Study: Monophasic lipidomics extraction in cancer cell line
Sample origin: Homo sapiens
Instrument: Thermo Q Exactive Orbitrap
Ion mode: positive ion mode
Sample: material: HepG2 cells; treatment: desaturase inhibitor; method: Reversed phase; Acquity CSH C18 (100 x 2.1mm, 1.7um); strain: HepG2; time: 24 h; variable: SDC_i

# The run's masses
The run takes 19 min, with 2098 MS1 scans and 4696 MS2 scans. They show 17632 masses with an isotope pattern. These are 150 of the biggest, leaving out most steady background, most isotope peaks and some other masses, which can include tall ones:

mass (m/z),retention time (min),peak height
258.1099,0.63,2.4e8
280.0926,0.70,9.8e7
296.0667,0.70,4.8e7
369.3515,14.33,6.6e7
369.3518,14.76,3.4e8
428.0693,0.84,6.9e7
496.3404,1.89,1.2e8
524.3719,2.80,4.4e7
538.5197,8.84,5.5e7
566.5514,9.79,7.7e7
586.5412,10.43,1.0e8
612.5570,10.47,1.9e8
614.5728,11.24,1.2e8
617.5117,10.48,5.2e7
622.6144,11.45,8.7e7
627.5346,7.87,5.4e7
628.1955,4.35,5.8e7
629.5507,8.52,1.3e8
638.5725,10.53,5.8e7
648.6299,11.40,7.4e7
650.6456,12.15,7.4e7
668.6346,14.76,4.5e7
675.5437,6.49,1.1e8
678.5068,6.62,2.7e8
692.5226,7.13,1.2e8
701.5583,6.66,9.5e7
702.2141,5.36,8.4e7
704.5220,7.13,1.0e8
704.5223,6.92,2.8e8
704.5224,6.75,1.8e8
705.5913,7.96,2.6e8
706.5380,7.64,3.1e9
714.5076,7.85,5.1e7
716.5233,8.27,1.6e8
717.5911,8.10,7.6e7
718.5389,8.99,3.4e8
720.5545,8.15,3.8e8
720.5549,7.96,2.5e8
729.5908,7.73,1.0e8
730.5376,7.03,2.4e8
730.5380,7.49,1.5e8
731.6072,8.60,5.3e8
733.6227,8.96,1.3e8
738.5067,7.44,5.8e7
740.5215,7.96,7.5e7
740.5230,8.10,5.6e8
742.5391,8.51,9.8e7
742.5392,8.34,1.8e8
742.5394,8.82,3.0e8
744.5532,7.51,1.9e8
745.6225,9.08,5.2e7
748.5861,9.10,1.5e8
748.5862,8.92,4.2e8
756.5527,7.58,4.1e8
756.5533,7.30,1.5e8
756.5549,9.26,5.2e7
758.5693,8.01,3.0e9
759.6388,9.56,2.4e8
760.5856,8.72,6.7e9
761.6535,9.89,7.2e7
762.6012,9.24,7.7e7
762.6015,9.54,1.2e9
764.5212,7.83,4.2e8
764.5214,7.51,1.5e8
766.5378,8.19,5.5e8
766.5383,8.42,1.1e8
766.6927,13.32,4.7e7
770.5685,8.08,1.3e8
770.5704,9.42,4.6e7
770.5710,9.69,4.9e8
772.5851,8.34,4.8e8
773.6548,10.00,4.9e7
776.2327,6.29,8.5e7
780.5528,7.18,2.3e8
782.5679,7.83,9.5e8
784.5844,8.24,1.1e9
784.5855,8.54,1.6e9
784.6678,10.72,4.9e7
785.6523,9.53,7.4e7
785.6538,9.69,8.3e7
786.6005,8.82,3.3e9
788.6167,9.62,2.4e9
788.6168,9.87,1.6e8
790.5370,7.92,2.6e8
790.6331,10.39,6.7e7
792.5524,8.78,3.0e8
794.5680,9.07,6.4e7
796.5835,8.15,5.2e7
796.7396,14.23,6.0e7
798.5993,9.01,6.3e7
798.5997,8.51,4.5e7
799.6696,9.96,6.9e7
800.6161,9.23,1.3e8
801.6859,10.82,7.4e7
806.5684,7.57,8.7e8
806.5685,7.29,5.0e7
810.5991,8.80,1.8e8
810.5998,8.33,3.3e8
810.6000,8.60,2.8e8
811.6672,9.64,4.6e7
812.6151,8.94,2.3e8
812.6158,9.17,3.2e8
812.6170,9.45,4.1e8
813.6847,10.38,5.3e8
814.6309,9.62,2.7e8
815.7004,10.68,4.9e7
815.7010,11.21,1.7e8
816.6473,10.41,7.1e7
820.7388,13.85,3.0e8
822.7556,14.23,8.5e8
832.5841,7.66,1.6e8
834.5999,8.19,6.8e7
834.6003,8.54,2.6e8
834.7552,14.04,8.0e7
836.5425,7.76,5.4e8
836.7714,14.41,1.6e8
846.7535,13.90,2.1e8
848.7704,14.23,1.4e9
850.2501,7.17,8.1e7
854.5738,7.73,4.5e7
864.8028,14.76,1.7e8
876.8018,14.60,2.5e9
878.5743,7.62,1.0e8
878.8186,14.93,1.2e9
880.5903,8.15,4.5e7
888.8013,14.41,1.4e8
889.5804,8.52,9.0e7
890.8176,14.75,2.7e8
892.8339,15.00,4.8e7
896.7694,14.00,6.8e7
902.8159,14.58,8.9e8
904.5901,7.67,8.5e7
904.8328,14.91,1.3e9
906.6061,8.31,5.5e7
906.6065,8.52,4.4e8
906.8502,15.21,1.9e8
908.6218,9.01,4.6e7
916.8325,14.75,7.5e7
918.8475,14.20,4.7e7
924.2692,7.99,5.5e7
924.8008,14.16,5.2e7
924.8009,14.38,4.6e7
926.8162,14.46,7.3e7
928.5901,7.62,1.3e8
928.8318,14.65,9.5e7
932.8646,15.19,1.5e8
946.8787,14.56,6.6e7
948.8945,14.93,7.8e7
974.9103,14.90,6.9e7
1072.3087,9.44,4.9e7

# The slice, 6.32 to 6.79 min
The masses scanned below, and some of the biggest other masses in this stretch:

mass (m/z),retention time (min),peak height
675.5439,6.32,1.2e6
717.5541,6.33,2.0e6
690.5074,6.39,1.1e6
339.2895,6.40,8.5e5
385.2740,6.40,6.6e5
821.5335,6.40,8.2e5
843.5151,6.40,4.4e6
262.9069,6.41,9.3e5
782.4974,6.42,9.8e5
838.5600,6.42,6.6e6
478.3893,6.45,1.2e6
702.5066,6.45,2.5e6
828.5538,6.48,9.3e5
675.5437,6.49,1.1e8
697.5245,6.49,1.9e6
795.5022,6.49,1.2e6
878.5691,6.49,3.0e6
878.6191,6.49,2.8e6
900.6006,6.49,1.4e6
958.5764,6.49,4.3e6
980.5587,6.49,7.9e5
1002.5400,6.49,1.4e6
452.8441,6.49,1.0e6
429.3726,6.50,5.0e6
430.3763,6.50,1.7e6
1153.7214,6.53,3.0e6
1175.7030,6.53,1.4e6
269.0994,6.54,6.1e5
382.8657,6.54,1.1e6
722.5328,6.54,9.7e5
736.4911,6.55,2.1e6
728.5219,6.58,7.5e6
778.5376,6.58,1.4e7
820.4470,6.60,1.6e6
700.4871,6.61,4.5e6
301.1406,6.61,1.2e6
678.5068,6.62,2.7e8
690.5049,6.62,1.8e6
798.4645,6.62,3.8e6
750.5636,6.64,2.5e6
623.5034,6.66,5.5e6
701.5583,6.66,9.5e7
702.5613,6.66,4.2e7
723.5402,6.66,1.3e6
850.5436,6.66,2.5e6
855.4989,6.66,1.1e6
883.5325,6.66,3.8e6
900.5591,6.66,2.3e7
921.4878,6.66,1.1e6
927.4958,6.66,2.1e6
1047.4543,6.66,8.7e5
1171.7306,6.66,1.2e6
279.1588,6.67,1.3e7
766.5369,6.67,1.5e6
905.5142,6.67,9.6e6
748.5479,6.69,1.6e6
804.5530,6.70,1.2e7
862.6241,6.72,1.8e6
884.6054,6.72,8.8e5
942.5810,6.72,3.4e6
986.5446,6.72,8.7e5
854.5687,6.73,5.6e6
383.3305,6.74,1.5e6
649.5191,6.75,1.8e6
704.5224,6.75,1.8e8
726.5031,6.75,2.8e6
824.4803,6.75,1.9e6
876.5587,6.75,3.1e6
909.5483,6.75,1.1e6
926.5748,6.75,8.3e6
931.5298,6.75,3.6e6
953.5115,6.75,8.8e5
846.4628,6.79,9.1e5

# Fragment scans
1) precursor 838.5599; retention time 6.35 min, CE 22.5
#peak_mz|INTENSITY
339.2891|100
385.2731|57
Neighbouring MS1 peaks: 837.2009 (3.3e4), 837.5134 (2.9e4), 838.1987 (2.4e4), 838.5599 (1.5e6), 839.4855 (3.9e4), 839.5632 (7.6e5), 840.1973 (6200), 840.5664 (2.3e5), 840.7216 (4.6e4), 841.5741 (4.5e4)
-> Best ion formula, uncertain: C46H81NO10P+.
Annotated peaks: m/z 339.2891 C21H39O3+

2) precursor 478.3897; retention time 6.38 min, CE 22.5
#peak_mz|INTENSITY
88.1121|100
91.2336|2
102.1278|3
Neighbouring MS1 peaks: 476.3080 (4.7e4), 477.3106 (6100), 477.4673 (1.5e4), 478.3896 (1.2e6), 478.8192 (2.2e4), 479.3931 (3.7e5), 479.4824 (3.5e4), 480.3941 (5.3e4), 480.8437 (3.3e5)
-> The ion is C29H52NO4+. Estimated probability 0.97.
Annotated peaks: m/z 88.1121 C5H14N+

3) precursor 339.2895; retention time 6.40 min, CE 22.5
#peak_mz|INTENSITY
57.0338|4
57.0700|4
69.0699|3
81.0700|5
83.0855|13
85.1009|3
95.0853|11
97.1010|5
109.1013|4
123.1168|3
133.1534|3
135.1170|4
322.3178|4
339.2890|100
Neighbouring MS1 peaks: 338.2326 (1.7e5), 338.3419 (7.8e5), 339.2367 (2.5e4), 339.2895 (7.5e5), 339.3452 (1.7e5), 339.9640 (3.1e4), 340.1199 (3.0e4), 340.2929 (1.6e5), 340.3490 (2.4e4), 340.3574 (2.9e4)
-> C21H39O3+; most likely C21H40O4 as [M+H-H2O]+. No structure assigned. Estimated probability 0.79.
Annotated peaks: m/z 57.0338 C3H5O+; m/z 57.0700 C4H9+; m/z 69.0699 C5H9+; m/z 81.0700 C6H9+; m/z 83.0855 C6H11+; m/z 85.1009 C6H13+; m/z 95.0853 C7H11+; m/z 97.1010 C7H13+; m/z 109.1013 C8H13+; m/z 123.1168 C9H15+; m/z 135.1170 C10H15+; m/z 339.2890 C21H39O3+ precursor

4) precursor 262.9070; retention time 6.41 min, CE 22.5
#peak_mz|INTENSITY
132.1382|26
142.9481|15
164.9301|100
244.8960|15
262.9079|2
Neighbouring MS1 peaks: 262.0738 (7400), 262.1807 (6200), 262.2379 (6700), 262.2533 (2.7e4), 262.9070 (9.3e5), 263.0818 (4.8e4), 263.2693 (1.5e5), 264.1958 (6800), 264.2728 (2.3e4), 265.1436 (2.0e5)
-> Likely inorganic or metal-containing ion. Estimated probability 0.80.

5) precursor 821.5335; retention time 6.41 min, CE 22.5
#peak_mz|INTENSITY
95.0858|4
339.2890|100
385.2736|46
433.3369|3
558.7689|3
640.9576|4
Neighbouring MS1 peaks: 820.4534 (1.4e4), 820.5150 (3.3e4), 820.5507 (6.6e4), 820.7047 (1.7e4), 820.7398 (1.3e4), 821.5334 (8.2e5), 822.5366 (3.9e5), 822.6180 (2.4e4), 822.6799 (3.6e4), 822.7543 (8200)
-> Appears at about the same time as scan 1, and together they fit one molecule, C46H77O10P, as [M+NH4]+ there and [M+H]+ here. That would make the ion C46H78O10P+.
Annotated peaks: m/z 339.2890 C21H39O3+

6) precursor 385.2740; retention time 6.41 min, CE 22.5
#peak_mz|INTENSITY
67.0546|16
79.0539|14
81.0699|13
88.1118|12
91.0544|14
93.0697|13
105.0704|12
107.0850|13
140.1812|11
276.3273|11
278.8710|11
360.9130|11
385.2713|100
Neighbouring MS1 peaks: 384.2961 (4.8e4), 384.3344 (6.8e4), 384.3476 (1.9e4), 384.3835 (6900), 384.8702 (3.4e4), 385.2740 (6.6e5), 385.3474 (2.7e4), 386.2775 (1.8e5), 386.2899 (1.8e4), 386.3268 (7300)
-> Appears at about the same time as scan 1, whose fragments include this mass, so it may be a piece formed before the scan. Going by this scan only: Best ion formula, uncertain: C25H37O3+. Estimated probability 0.77.
Annotated peaks: m/z 67.0546 C5H7+; m/z 79.0539 C6H7+; m/z 81.0699 C6H9+; m/z 91.0544 C7H7+; m/z 93.0697 C7H9+; m/z 105.0704 C8H9+; m/z 107.0850 C8H11+; m/z 385.2713 C25H37O3+ precursor
Ranked candidates for C25H36O3 [M+H]+: Debilisone D, C=CCCC=CC#CC#CCCCCCCCCCCC1CC(CO)OC1=O, p=0.13; CC1=C(CCC(=CC=CC2=CC(=O)OC2)CO)C2(C)CCCC(C)(C)C2CC1, p=0.04; something else, p=0.83

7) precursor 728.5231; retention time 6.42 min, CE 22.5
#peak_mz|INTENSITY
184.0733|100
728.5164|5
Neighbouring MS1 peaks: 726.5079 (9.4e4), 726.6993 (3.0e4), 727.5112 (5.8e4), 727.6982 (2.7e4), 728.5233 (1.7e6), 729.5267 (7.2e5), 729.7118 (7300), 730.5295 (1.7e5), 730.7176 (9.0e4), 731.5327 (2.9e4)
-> C40H75NO8P+; most likely C40H74NO8P as [M+H]+. No structure assigned. Estimated probability 0.82.
Annotated peaks: m/z 184.0733 C5H15NO4P+; m/z 728.5164 C40H75NO8P+ precursor

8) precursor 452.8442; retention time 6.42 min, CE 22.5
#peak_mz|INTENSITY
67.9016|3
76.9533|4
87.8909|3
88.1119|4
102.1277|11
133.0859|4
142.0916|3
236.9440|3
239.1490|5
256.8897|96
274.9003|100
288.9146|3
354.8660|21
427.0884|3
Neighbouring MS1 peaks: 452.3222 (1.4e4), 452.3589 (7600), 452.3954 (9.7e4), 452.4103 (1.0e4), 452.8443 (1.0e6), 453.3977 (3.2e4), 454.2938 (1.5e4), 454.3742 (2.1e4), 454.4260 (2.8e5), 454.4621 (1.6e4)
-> Likely inorganic or metal-containing ion. Estimated probability 0.80.

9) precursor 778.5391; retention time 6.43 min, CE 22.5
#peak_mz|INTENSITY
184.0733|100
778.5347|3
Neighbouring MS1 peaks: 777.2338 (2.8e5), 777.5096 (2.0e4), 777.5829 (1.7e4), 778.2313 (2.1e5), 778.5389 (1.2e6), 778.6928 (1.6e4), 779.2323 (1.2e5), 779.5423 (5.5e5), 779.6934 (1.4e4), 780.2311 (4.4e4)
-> C44H77NO8P+; most likely C44H76NO8P as [M+H]+. No structure assigned. Estimated probability 0.87.
Annotated peaks: m/z 184.0733 C5H15NO4P+; m/z 778.5347 C44H77NO8P+ precursor

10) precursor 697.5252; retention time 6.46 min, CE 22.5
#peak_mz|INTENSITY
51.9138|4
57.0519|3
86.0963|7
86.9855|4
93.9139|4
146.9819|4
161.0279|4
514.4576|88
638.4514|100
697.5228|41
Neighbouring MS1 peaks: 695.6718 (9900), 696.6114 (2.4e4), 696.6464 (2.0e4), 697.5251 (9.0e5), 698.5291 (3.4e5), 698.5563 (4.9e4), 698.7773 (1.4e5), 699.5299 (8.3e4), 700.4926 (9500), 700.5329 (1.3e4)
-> Lipid SM 32:1;O2 (C37H75N2O6P, [M+Na]+); chains and positions are not fixed. Estimated probability 0.95.
Annotated peaks: m/z 86.0963 C5H12N+; m/z 146.9819 C2H5NaO4P+; m/z 514.4576 C32H61NNaO2+; m/z 638.4514 C34H66NNaO6P+ loss of C3H9N; m/z 697.5228 C37H75N2NaO6P+ precursor

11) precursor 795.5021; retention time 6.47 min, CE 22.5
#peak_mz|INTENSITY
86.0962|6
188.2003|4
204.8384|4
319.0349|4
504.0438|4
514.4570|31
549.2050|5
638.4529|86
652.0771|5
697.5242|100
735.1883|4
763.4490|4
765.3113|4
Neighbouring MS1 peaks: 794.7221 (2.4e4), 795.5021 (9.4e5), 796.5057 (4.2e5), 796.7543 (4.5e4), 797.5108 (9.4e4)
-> Mass differences fit H3PO4 to 697.5242. Low-mass fragments fit 86.0962 C5H12N+. Formula: undetermined. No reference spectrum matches.

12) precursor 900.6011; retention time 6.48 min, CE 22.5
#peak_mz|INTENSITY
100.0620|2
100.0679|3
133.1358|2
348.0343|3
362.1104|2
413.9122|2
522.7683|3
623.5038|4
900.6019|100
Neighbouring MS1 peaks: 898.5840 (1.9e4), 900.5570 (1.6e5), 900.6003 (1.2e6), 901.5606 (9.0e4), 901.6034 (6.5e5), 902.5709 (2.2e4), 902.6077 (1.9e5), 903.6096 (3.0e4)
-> The ion is C46H87NNaO14+. This ion alone may not settle the call.

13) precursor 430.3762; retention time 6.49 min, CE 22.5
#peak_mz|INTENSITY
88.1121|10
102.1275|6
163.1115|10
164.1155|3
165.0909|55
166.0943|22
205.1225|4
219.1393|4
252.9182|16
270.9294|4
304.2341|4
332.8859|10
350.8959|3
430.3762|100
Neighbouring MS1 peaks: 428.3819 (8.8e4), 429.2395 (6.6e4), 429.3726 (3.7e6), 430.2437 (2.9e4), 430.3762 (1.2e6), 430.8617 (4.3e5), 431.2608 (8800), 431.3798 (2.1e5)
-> The ion is C29H49O2+. The selected precursor is its M+1 isotope peak.

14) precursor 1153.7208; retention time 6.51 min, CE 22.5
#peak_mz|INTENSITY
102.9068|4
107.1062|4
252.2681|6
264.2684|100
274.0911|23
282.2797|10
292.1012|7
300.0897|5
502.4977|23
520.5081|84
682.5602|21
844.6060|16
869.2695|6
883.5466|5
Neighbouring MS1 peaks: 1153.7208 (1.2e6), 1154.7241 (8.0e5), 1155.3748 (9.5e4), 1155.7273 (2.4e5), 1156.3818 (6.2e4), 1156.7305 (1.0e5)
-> [M+H]+ of C57H104N2O21; a weak lead is GM3 d18:1/16:0, CCCCCCCCCCCCCC=CC(O)C(COC1OC(CO)C(OC2OC(CO)C(O)C(OC3(C(=O)O)CC(O)C(NC(C)=O)C(C(O)C(O)CO)O3)C2O)C(O)C1O)NC(=O)CCCCCCCCCCCCCCC or something close to it. Estimated probability 0.58.
Annotated peaks: m/z 252.2681 C17H34N+; m/z 264.2684 C18H34N+; m/z 274.0911 C11H16NO7+; m/z 282.2797 C18H36NO+; m/z 292.1012 C11H18NO8+; m/z 502.4977 C34H64NO+; m/z 682.5602 C40H76NO7+; m/z 844.6060 C45H84N2O12+•; m/z 883.5466 C40H83O20+

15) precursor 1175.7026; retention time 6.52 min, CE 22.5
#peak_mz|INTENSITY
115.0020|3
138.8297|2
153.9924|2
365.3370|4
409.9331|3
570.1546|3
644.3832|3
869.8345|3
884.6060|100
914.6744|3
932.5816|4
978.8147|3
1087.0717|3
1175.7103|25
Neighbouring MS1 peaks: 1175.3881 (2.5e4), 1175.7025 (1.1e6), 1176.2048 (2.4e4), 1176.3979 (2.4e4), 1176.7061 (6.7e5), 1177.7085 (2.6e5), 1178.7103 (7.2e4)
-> Appears at about the same time as scan 14, and together they fit one molecule, C57H104N2O21, as [M+H]+ there and [M+Na]+ here. [M+Na]+ of C57H104N2O21; a weak lead is GM3 d18:1/16:0, CCCCCCCCCCCCCC=CC(O)C(COC1OC(CO)C(OC2OC(CO)C(O)C(OC3(C(=O)O)CC(O)C(NC(C)=O)C(C(O)C(O)CO)O3)C2O)C(O)C1O)NC(=O)CCCCCCCCCCCCCCC or something close to it. Estimated probability 0.53. Class: Sphingolipids. This ion alone may not settle the call.

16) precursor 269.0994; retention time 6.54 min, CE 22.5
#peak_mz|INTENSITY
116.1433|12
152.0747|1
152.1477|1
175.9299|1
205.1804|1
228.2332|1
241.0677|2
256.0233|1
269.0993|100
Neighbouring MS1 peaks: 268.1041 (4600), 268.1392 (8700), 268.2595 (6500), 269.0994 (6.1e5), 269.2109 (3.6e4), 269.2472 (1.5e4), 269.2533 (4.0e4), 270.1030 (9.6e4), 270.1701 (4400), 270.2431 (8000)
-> Mass differences fit C2H4 to 241.0677. Formula: undetermined. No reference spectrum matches.

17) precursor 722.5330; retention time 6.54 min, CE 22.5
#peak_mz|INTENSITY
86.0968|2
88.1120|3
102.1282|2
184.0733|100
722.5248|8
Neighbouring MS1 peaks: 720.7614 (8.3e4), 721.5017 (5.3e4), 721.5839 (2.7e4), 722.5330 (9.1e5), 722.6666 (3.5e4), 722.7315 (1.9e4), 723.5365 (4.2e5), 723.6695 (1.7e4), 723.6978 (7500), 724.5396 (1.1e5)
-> Tentatively the lipid PC 30:0;O (C38H76NO9P, [M+H]+). Estimated probability 0.73.
Annotated peaks: m/z 184.0733 C5H15NO4P+; m/z 722.5248 C38H77NO9P+ precursor

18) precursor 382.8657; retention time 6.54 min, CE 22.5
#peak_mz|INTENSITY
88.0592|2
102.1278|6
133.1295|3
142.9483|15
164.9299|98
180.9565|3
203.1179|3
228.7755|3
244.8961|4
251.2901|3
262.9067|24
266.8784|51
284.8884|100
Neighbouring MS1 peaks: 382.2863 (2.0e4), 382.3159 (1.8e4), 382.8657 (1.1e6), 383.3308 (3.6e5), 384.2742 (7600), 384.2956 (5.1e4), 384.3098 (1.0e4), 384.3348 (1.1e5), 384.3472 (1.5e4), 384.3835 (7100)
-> Likely inorganic or metal-containing ion. Estimated probability 0.80.

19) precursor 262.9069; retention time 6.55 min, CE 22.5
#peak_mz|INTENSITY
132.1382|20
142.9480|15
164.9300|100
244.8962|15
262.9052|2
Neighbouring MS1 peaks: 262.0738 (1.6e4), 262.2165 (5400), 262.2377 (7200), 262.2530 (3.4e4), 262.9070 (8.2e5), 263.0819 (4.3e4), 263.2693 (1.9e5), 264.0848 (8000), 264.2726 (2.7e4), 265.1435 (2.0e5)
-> Likely inorganic or metal-containing ion. Estimated probability 0.80.

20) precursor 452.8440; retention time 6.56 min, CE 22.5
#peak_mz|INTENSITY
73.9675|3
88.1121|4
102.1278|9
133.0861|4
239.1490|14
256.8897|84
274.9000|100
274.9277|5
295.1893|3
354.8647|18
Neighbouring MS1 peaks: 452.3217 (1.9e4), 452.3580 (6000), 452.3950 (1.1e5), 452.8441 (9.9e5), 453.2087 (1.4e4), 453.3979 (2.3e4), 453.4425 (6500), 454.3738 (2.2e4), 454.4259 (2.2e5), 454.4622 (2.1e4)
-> Likely inorganic or metal-containing ion. Estimated probability 0.80.

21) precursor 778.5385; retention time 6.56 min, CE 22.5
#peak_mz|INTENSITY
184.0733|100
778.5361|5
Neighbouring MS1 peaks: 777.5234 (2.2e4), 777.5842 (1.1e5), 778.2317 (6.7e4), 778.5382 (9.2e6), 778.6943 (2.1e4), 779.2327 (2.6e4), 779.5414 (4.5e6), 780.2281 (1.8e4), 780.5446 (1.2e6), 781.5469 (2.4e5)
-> C44H77NO8P+; most likely C44H76NO8P as [M+H]+. No structure assigned. Estimated probability 0.88.
Annotated peaks: m/z 184.0733 C5H15NO4P+; m/z 778.5361 C44H77NO8P+ precursor

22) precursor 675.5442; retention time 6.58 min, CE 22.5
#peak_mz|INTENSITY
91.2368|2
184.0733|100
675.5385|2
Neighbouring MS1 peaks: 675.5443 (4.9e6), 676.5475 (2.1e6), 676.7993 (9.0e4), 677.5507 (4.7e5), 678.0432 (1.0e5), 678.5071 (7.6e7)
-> Comes out with scan 10, and the two masses fit one molecule, C37H75N2O6P, as [M+Na]+ there and [M+H]+ here. So this ion is probably C37H76N2O6P+.
Annotated peaks: m/z 184.0733 C5H15NO4P+; m/z 675.5385 C37H76N2O6P+ precursor

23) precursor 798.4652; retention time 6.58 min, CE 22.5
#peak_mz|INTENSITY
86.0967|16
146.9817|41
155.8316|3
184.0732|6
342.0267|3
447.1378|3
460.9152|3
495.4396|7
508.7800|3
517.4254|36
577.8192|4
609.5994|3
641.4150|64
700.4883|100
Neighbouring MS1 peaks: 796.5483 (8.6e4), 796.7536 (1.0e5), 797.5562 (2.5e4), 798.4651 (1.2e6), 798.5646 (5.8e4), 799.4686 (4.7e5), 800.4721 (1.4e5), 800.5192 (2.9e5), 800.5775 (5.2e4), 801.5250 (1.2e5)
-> Mass differences fit H3PO4 to 700.4883. Low-mass fragments fit 86.0967 C5H12N+. Formula: undetermined. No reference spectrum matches.

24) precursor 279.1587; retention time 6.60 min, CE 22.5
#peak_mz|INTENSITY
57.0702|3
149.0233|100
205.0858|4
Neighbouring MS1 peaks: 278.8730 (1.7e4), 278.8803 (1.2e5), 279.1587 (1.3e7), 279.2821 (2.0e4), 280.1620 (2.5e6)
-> C16H23O4+; most likely C16H22O4 as [M+H]+. No structure assigned. Estimated probability 0.75.
Annotated peaks: m/z 149.0233 C8H5O3+
Ranked candidates for C16H22O4 [M+H]+: Dibutyl phthalate, CCCCOC(=O)c1ccccc1C(=O)OCCCC, p=0.44; Diisobutyl phthalate, CC(C)COC(=O)c1ccccc1C(=O)OCC(C)C, p=0.09; Butyl isobutyl phthalate, CCCCOC(=O)c1ccccc1C(=O)OCC(C)C, p=0.05; Octyl hydrogen phthalate, CCCCCCCCOC(=O)c1ccccc1C(=O)O, p=0.05; something else, p=0.37

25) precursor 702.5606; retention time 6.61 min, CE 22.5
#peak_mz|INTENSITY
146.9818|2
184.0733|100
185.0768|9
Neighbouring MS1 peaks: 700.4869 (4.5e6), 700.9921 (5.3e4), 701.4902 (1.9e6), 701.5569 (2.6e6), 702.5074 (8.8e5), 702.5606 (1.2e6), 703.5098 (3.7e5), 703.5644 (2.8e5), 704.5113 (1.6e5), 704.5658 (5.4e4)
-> Lipid SM 34:2;O2 (C39H77N2O6P, [M+H]+); chains and positions are not fixed. The selected precursor is its M+1 isotope peak. Estimated probability 0.91.

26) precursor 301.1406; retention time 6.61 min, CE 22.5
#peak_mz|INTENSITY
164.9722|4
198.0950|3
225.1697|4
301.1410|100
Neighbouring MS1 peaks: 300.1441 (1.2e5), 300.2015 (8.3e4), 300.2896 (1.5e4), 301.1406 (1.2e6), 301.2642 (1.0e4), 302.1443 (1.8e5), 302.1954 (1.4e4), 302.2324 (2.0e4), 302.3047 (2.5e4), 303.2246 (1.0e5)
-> The ion is C16H22NaO4+. This ion alone may not settle the call.

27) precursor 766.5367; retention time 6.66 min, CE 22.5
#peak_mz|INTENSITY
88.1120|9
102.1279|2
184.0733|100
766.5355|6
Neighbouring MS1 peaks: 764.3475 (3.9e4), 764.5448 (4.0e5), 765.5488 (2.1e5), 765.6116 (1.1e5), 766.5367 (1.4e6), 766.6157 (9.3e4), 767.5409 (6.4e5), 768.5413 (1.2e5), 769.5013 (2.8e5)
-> Best ion formula, uncertain: C43H77NO8P+. Estimated probability 0.85.
Annotated peaks: m/z 88.1120 C5H14N+; m/z 184.0733 C5H15NO4P+; m/z 766.5355 C43H77NO8P+ precursor

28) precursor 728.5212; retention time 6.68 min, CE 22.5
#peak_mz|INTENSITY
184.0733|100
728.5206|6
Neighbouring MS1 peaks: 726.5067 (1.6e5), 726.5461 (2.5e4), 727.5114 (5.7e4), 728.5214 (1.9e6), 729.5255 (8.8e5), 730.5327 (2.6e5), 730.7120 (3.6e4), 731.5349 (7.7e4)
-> C40H75NO8P+; most likely C40H74NO8P as [M+H]+. No structure assigned. A better scan would help confirm this. Estimated probability 0.77.
Annotated peaks: m/z 184.0733 C5H15NO4P+; m/z 728.5206 C40H75NO8P+ precursor

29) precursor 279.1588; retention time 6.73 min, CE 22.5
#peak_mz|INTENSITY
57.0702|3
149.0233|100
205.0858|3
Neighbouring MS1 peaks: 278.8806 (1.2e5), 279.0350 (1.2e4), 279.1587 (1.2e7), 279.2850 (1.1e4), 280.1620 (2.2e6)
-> C16H23O4+; most likely C16H22O4 as [M+H]+. No structure assigned. Estimated probability 0.74.
Annotated peaks: m/z 149.0233 C8H5O3+
Ranked candidates for C16H22O4 [M+H]+: Dibutyl phthalate, CCCCOC(=O)c1ccccc1C(=O)OCCCC, p=0.44; Diisobutyl phthalate, CC(C)COC(=O)c1ccccc1C(=O)OCC(C)C, p=0.08; Butyl isobutyl phthalate, CCCCOC(=O)c1ccccc1C(=O)OCC(C)C, p=0.05; Octyl hydrogen phthalate, CCCCCCCCOC(=O)c1ccccc1C(=O)O, p=0.04; something else, p=0.39

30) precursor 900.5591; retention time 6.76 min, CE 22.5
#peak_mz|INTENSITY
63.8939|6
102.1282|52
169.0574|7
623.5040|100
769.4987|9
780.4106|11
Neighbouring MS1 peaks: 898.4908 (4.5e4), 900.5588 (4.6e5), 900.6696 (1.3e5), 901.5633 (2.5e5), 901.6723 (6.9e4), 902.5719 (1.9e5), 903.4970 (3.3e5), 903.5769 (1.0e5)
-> Best ion formula, uncertain: C47H83NO13P+. Estimated probability 0.59.
Annotated peaks: m/z 769.4987 C42H74O10P+

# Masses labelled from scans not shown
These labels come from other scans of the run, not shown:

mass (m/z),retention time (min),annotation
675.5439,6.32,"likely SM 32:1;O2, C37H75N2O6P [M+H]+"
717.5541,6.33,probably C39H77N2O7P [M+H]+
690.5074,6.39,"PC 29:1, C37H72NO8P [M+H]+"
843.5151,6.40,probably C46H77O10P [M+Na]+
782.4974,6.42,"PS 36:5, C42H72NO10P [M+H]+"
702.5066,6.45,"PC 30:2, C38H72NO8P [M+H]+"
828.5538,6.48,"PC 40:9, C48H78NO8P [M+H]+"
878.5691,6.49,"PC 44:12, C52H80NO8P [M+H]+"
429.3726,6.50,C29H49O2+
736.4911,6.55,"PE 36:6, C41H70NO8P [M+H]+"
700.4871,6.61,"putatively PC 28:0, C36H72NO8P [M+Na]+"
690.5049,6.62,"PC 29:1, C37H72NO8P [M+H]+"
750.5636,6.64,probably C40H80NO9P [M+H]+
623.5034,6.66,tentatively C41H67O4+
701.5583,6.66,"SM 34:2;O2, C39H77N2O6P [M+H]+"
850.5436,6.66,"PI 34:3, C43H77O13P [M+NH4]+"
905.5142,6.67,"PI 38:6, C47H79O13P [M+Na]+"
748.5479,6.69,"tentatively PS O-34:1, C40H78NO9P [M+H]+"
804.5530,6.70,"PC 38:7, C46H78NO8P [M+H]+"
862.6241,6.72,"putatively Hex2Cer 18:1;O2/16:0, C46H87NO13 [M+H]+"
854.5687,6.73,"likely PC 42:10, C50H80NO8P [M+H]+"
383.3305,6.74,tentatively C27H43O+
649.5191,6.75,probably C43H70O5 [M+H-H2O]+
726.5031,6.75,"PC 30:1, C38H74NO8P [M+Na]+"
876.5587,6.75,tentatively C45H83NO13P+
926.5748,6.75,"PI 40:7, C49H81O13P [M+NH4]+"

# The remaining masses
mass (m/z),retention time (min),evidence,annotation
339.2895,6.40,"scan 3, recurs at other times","probably C21H40O4 [M+H-H2O]+ (perhaps background, or a peak's tail)"
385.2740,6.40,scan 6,tentatively C25H37O3+
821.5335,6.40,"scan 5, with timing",probably [M+H]+ of the molecule that gives 843.5151 (C46H77O10P)
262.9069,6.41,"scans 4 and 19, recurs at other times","probably an inorganic or metal-containing ion (perhaps background, or a peak's tail)"
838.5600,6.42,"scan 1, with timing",probably [M+NH4]+ of the molecule that gives 843.5151 (C46H77O10P)
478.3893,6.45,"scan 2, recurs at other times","C29H52NO4+ (perhaps background, or a peak's tail)"
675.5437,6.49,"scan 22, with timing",probably [M+H]+ of the molecule that gives 697.5245 (SM 32:1;O2)
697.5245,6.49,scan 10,"SM 32:1;O2, C37H75N2O6P [M+Na]+"
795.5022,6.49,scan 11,unknown
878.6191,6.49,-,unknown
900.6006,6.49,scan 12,probably C46H87NNaO14+
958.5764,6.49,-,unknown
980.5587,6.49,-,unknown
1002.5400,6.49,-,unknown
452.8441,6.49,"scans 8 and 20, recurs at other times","probably an inorganic or metal-containing ion (perhaps background, or a peak's tail)"
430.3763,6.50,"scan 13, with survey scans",probably an isotope peak of 429.3726
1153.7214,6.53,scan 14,"tentatively GM3 d18:1/16:0 or an isomer, C57H104N2O21 [M+H]+"
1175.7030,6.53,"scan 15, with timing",probably [M+Na]+ of the molecule that gives 1153.7214 (tentatively GM3 d18:1/16:0 or an isomer)
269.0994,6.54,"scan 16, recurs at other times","unknown (perhaps background, or a peak's tail)"
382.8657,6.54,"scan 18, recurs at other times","probably an inorganic or metal-containing ion (perhaps background, or a peak's tail)"
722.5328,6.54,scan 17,"tentatively PC 30:0;O, C38H76NO9P [M+H]+"
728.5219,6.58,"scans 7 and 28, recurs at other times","probably C40H74NO8P [M+H]+ (perhaps background, or a peak's tail)"
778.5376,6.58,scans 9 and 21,probably C44H76NO8P [M+H]+
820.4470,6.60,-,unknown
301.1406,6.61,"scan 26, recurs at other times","probably C16H22NaO4+ (perhaps background, or a peak's tail)"
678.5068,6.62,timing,probably [M+H]+ of the molecule that gives 700.4871 (putatively PC 28:0)
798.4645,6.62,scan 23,unknown
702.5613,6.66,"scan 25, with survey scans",probably an isotope peak of 701.5583
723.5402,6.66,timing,probably [M+Na]+ of the molecule that gives 701.5583 (SM 34:2;O2)
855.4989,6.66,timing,probably [M+Na]+ of the molecule that gives 850.5436 (PI 34:3)
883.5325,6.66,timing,probably [M+H]+ of the molecule that gives 905.5142 (PI 38:6)
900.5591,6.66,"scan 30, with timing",probably [M+NH4]+ of the molecule that gives 905.5142 (PI 38:6)
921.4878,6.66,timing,probably [M+K]+ of the molecule that gives 905.5142 (PI 38:6)
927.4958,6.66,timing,probably [M+2Na-H]+ of the molecule that gives 905.5142 (PI 38:6)
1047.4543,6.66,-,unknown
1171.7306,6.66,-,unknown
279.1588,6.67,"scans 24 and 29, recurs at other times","probably C16H22O4 [M+H]+ (perhaps background, or a peak's tail)"
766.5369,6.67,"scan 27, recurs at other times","tentatively C43H77NO8P+ (perhaps background, or a peak's tail)"
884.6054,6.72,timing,probably [M+Na]+ of the molecule that gives 862.6241 (putatively Hex2Cer 18:1;O2/16:0)
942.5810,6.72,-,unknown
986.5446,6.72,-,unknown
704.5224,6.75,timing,probably [M+H]+ of the molecule that gives 726.5031 (PC 30:1)
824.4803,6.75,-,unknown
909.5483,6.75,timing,probably [M+H]+ of the molecule that gives 926.5748 (PI 40:7)
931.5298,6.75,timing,probably [M+Na]+ of the molecule that gives 926.5748 (PI 40:7)
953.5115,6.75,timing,probably [M+2Na-H]+ of the molecule that gives 926.5748 (PI 40:7)
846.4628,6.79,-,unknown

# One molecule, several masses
- At 6.40 min, 3 masses probably come from one molecule, C46H77O10P: 843.5151 [M+Na]+, 821.5335 [M+H]+ and 838.5600 [M+NH4]+.
- At 6.49 min, 2 masses probably come from one molecule, SM 32:1;O2 (C37H75N2O6P): 697.5245 [M+Na]+ and 675.5437 [M+H]+.
- At 6.53 min, 2 masses probably come from one molecule, tentatively GM3 d18:1/16:0 or an isomer (C57H104N2O21): 1153.7214 [M+H]+ and 1175.7030 [M+Na]+.
- At 6.61 min, 2 masses probably come from one molecule, putatively PC 28:0 (C36H72NO8P): 700.4871 [M+Na]+ and 678.5068 [M+H]+.
- At 6.66 min, 2 masses probably come from one molecule, SM 34:2;O2 (C39H77N2O6P): 701.5583 [M+H]+ and 723.5402 [M+Na]+.
- At 6.66 min, 2 masses probably come from one molecule, PI 34:3 (C43H77O13P): 850.5436 [M+NH4]+ and 855.4989 [M+Na]+.
- At 6.67 min, 5 masses probably come from one molecule, PI 38:6 (C47H79O13P): 905.5142 [M+Na]+, 883.5325 [M+H]+, 900.5591 [M+NH4]+, 921.4878 [M+K]+ and 927.4958 [M+2Na-H]+.
- At 6.72 min, 2 masses probably come from one molecule, putatively Hex2Cer 18:1;O2/16:0 (C46H87NO13): 862.6241 [M+H]+ and 884.6054 [M+Na]+.
- At 6.75 min, 4 masses probably come from one molecule, PI 40:7 (C49H81O13P): 926.5748 [M+NH4]+, 909.5483 [M+H]+, 931.5298 [M+Na]+ and 953.5115 [M+2Na-H]+.
- At 6.75 min, 2 masses probably come from one molecule, PC 30:1 (C38H74NO8P): 726.5031 [M+Na]+ and 704.5224 [M+H]+.